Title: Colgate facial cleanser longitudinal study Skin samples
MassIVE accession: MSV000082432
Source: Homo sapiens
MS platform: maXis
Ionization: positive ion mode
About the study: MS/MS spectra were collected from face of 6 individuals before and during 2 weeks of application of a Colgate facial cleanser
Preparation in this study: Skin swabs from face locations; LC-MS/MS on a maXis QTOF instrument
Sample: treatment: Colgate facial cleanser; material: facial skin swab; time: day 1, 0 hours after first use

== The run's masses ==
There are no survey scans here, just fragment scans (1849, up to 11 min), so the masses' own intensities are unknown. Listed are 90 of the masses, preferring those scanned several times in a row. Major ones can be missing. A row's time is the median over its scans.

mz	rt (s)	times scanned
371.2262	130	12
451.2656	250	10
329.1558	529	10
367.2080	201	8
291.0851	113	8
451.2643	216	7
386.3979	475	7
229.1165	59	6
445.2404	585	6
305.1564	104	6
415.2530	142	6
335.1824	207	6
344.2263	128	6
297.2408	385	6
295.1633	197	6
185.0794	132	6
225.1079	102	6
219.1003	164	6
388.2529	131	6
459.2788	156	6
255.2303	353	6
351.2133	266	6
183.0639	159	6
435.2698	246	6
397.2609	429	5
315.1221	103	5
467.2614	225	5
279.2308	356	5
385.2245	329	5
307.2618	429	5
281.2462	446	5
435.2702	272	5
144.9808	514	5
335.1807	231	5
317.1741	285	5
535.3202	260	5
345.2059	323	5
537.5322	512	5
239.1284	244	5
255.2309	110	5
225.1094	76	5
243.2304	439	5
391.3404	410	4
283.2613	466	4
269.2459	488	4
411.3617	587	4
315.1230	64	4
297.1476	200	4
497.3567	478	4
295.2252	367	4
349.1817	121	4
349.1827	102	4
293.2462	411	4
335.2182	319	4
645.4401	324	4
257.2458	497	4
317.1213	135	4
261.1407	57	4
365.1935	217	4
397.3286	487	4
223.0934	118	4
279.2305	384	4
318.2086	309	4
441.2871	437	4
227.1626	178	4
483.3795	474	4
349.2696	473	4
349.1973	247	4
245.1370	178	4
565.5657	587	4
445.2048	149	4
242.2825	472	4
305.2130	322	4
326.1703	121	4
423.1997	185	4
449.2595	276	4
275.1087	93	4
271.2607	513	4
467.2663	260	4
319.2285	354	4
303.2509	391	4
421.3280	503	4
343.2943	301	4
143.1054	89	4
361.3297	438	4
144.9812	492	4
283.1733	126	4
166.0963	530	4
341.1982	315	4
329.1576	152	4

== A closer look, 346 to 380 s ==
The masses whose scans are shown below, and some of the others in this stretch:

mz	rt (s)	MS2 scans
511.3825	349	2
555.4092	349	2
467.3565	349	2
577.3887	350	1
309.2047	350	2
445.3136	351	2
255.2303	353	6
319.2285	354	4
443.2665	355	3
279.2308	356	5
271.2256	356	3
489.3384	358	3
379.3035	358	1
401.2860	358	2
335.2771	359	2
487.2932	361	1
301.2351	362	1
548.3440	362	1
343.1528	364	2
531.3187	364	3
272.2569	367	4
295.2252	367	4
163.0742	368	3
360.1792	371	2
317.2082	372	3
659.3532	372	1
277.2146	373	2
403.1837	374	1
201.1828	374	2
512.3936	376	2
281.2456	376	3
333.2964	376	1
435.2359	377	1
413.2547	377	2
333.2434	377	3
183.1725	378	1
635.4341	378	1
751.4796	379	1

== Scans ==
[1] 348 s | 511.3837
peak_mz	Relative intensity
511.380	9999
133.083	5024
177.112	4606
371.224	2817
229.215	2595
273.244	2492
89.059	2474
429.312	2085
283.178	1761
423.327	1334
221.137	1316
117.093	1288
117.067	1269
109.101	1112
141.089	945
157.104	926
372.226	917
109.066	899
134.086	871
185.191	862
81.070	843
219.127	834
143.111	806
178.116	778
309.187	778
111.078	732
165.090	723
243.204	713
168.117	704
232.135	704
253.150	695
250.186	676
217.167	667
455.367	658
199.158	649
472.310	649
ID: Best ion formula, uncertain: C26H55O9+.

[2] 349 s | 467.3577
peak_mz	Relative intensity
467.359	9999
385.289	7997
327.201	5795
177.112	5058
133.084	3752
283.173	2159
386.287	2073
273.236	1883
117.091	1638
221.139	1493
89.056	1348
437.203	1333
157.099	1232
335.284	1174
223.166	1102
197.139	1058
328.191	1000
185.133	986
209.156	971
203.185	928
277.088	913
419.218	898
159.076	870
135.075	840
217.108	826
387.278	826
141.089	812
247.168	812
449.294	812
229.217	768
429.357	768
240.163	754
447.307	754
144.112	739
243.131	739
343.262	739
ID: Best ion formula, uncertain: C24H51O8+.

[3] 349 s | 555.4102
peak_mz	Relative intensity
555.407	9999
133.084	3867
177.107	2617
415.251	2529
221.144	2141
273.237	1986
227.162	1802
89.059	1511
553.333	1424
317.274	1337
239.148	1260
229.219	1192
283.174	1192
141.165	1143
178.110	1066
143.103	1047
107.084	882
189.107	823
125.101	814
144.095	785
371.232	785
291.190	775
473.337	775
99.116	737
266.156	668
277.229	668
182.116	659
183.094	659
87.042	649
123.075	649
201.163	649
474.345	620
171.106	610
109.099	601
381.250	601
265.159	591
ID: Best ion formula, uncertain: C28H59O10+. A better scan would help confirm this.

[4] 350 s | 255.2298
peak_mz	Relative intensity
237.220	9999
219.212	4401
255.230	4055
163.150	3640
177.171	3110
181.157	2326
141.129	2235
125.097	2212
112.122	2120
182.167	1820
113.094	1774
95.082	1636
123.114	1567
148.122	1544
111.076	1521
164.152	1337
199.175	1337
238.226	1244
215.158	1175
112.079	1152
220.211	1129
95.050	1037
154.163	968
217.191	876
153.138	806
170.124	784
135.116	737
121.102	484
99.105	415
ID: Likely formula C16H30O2 ([M+H]+, ion C16H31O2+).

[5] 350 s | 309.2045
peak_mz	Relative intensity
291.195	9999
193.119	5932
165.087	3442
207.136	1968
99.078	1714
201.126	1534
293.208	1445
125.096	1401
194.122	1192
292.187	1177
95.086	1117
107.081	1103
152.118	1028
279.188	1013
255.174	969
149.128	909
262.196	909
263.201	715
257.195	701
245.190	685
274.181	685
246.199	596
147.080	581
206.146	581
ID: Likely formula C18H28O4 ([M+H]+, ion C18H29O4+). Some main peaks are unassigned, so the spectrum may be mixed.

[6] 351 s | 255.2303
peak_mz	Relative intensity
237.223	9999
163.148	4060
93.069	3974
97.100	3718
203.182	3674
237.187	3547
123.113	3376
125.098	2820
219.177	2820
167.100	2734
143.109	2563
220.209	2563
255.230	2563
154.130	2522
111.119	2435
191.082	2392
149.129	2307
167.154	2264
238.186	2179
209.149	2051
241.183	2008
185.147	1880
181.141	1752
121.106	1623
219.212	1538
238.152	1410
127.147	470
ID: Best ion formula, uncertain: C16H31O2+. Some main peaks are unassigned, so the spectrum may be mixed.

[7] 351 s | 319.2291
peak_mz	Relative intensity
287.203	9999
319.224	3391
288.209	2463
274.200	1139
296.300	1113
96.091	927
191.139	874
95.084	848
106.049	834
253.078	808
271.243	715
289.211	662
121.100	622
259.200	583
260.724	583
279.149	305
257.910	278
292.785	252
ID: Best ion formula, uncertain: C20H31O3+. A better scan would help confirm this.

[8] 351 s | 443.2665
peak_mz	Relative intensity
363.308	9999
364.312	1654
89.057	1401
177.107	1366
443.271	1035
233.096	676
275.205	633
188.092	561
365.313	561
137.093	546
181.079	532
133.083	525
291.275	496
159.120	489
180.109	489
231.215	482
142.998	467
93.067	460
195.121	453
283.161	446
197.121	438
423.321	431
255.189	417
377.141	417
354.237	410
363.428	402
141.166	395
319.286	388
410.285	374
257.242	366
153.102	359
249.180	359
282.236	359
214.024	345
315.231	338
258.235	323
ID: Best ion formula, uncertain: C20H43O8S+.
Chance of each structure for C20H42O8S [M+H]+:
- CCCCCCCCCCCCOCCOCCOCCOCCOS(=O)(=O)O: 0.38
- CCCCCCCCCCOCCOCCOCCOCCCCOS(=O)(=O)O: 0.10
- CCCCCCCCCCOCCOCCOCCOCC(CC)OS(=O)(=O)O: 0.04
- other: 0.48
Peak formulas, by exact mass:
- m/z 443.271 C20H43O8S+ precursor
- m/z 363.308 C20H43O5+ (SO3 lost)
- m/z 275.205 C15H31O2S+
- m/z 231.215 C14H31S+
- m/z 159.120 C9H19S+
- m/z 142.998 C5H3O5+

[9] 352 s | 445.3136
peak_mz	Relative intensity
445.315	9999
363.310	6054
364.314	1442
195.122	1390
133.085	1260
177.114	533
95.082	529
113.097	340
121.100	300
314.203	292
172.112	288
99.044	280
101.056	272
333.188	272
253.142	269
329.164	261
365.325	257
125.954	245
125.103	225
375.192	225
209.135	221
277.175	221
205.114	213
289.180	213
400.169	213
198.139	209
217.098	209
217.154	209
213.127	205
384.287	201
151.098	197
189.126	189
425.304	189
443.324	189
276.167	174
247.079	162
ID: Best ion formula, uncertain: C22H46NaO7+. This ion alone may not settle the call.
Peak formulas, by exact mass:
- m/z 445.315 C22H46NaO7+ precursor
- m/z 363.310 C20H43O5+ (C2H3NaO2 lost)
- m/z 333.188 C14H30NaO7+
- m/z 195.122 C8H19O5+
- m/z 133.085 C6H13O3+
- m/z 113.097 C7H13O+
- m/z 99.044 C5H7O2+

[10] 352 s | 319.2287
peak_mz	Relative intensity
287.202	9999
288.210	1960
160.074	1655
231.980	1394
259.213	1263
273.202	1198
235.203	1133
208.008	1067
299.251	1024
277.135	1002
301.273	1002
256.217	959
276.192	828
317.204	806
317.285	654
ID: Likely formula C20H30O3 ([M+H]+, ion C20H31O3+). A better scan would help confirm this.
Chance of each structure for C20H30O3 [M+H]+:
- ethyl 8-(4-tert-butylphenyl)-8-oxooctanoate, CCOC(=O)CCCCCCC(=O)c1ccc(C(C)(C)C)cc1: 0.11
- ethyl 7-oxo-7-(4-pentylphenyl)heptanoate, CCCCCc1ccc(C(=O)CCCCCC(=O)OCC)cc1: 0.07
- other: 0.82
Peak formulas, by exact mass:
- m/z 287.202 C19H27O2+ (CH4O lost)

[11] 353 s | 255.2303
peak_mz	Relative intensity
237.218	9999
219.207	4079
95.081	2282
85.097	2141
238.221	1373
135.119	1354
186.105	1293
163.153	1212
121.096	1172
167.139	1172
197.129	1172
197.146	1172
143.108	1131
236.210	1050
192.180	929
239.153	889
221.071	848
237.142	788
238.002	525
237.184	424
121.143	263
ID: Likely formula C16H30O2 ([M+H]+, ion C16H31O2+).

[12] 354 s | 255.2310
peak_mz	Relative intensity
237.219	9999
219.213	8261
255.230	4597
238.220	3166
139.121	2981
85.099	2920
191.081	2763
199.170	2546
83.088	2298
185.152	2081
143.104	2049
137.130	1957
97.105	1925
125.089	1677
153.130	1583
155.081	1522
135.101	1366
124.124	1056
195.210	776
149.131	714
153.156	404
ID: Likely formula C16H30O2 ([M+H]+, ion C16H31O2+).

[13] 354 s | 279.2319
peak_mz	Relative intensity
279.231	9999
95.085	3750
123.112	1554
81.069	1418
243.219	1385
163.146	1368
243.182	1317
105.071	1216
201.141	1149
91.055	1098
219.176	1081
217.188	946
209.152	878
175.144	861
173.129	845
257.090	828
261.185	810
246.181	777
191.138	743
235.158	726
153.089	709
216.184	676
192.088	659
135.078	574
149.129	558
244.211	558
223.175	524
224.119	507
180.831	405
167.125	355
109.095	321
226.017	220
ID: Best ion formula, uncertain: C18H31O2+.

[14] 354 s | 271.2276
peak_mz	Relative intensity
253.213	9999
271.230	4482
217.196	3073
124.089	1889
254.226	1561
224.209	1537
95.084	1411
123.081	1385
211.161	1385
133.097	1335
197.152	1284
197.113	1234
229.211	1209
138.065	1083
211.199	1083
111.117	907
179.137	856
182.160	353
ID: Composition C16H31O3+; not identified further. A better scan would help confirm this.

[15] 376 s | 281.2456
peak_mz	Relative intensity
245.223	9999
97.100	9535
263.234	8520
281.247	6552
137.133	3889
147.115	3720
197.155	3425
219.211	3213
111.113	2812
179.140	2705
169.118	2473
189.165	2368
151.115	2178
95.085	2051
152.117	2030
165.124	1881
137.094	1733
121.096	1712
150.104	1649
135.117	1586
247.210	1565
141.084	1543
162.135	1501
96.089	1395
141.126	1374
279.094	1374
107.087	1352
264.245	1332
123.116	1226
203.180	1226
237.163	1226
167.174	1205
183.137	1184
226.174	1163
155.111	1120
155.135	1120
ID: Composition C18H33O2+; not identified further.

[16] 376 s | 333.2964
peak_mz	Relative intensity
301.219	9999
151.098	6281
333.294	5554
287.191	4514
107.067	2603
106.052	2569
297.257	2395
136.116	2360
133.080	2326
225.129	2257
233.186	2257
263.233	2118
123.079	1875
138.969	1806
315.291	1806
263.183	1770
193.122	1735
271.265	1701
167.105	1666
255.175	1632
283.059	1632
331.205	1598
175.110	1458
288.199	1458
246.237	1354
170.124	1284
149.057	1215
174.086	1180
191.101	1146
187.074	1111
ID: Best ion formula, uncertain: C19H41O4+. A better scan would help confirm this. Some main peaks are unassigned, so the spectrum may be mixed.

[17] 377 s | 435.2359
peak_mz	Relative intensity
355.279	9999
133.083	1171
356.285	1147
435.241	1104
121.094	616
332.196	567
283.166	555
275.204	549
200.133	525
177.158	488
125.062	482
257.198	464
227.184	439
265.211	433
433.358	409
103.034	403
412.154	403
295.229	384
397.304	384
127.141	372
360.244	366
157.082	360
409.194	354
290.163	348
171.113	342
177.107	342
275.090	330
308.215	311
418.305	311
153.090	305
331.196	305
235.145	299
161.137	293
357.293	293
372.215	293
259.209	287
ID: Tentatively 2-[2-(2-tridecoxyethoxy)ethoxy]ethyl hydrogen sulfate, CCCCCCCCCCCCCOCCOCCOCCOS(=O)(=O)O or a related isomer (C19H40O7S, [M+Na]+).
Peak formulas, by exact mass:
- m/z 435.241 C19H40NaO7S+ precursor
- m/z 355.279 C19H40NaO4+ (SO3 lost)
- m/z 275.204 C15H31O2S+
- m/z 227.184 C14H27S+

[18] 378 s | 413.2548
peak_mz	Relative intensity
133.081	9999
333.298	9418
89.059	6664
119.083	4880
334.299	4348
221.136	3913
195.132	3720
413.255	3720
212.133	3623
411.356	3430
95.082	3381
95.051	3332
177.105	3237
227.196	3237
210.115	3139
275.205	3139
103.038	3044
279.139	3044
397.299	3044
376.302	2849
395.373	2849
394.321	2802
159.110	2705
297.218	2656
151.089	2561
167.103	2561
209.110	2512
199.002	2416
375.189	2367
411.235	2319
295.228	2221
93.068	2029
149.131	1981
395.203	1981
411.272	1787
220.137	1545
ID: Elutes with scan 17, and together they fit one molecule, C19H40O7S, as [M+Na]+ there and [M+H]+ here. The ion is then C19H41O7S+.

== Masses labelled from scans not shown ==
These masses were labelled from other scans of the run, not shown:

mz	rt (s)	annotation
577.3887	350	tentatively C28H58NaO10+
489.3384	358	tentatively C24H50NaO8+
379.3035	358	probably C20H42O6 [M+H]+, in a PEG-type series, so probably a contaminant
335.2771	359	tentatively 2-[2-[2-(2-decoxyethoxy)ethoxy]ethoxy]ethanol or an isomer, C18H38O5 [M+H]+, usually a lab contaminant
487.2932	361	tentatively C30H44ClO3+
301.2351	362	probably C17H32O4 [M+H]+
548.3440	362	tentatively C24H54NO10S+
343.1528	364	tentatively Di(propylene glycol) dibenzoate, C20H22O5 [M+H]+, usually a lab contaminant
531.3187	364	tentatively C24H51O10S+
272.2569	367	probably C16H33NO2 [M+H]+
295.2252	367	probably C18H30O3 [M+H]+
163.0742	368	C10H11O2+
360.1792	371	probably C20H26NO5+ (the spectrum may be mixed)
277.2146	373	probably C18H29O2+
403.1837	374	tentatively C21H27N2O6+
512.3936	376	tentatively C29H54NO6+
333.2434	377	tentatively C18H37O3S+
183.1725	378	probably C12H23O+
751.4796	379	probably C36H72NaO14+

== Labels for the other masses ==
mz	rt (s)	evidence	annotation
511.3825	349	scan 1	tentatively C26H55O9+, in a PEG-type series, so probably a contaminant
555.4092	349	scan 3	tentatively C28H59O10+, in a PEG-type series, so probably a contaminant
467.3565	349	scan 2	tentatively C24H51O8+, in a PEG-type series, so probably a contaminant
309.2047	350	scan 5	probably C18H28O4 [M+H]+ (the spectrum may be mixed)
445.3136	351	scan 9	tentatively C22H46NaO7+
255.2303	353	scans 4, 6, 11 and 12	probably C16H30O2 [M+H]+
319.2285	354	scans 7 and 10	probably C20H30O3 [M+H]+
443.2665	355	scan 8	tentatively C20H43O8S+
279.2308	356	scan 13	tentatively C18H31O2+
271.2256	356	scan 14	probably C16H31O3+
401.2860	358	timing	probably [M+Na]+ of the molecule that gives 379.3035 (C20H42O6), in a PEG-type series, so probably a contaminant
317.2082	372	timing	probably [M+Na]+ of the molecule that gives 295.2252 (C18H30O3)
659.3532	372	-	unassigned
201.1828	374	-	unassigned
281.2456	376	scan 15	probably C18H33O2+
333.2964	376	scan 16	tentatively C19H41O4+ (the spectrum may be mixed)
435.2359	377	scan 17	tentatively 2-[2-(2-tridecoxyethoxy)ethoxy]ethyl hydrogen sulfate or an isomer, C19H40O7S [M+Na]+, usually a lab contaminant
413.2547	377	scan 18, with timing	probably [M+H]+ of the molecule that gives 435.2359 (C19H40O7S), usually a lab contaminant
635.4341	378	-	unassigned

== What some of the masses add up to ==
- At 358 s, 2 masses probably come from one molecule, C20H42O6, in a PEG-type series, so probably a contaminant: 379.3035 [M+H]+ and 401.2860 [M+Na]+.
- At 367 s, 2 masses probably come from one molecule, C18H30O3: 295.2252 [M+H]+ and 317.2082 [M+Na]+.
- At 377 s, 2 masses probably come from one molecule, tentatively 2-[2-(2-tridecoxyethoxy)ethoxy]ethyl hydrogen sulfate or an isomer (C19H40O7S), usually a lab contaminant: 435.2359 [M+Na]+ and 413.2547 [M+H]+.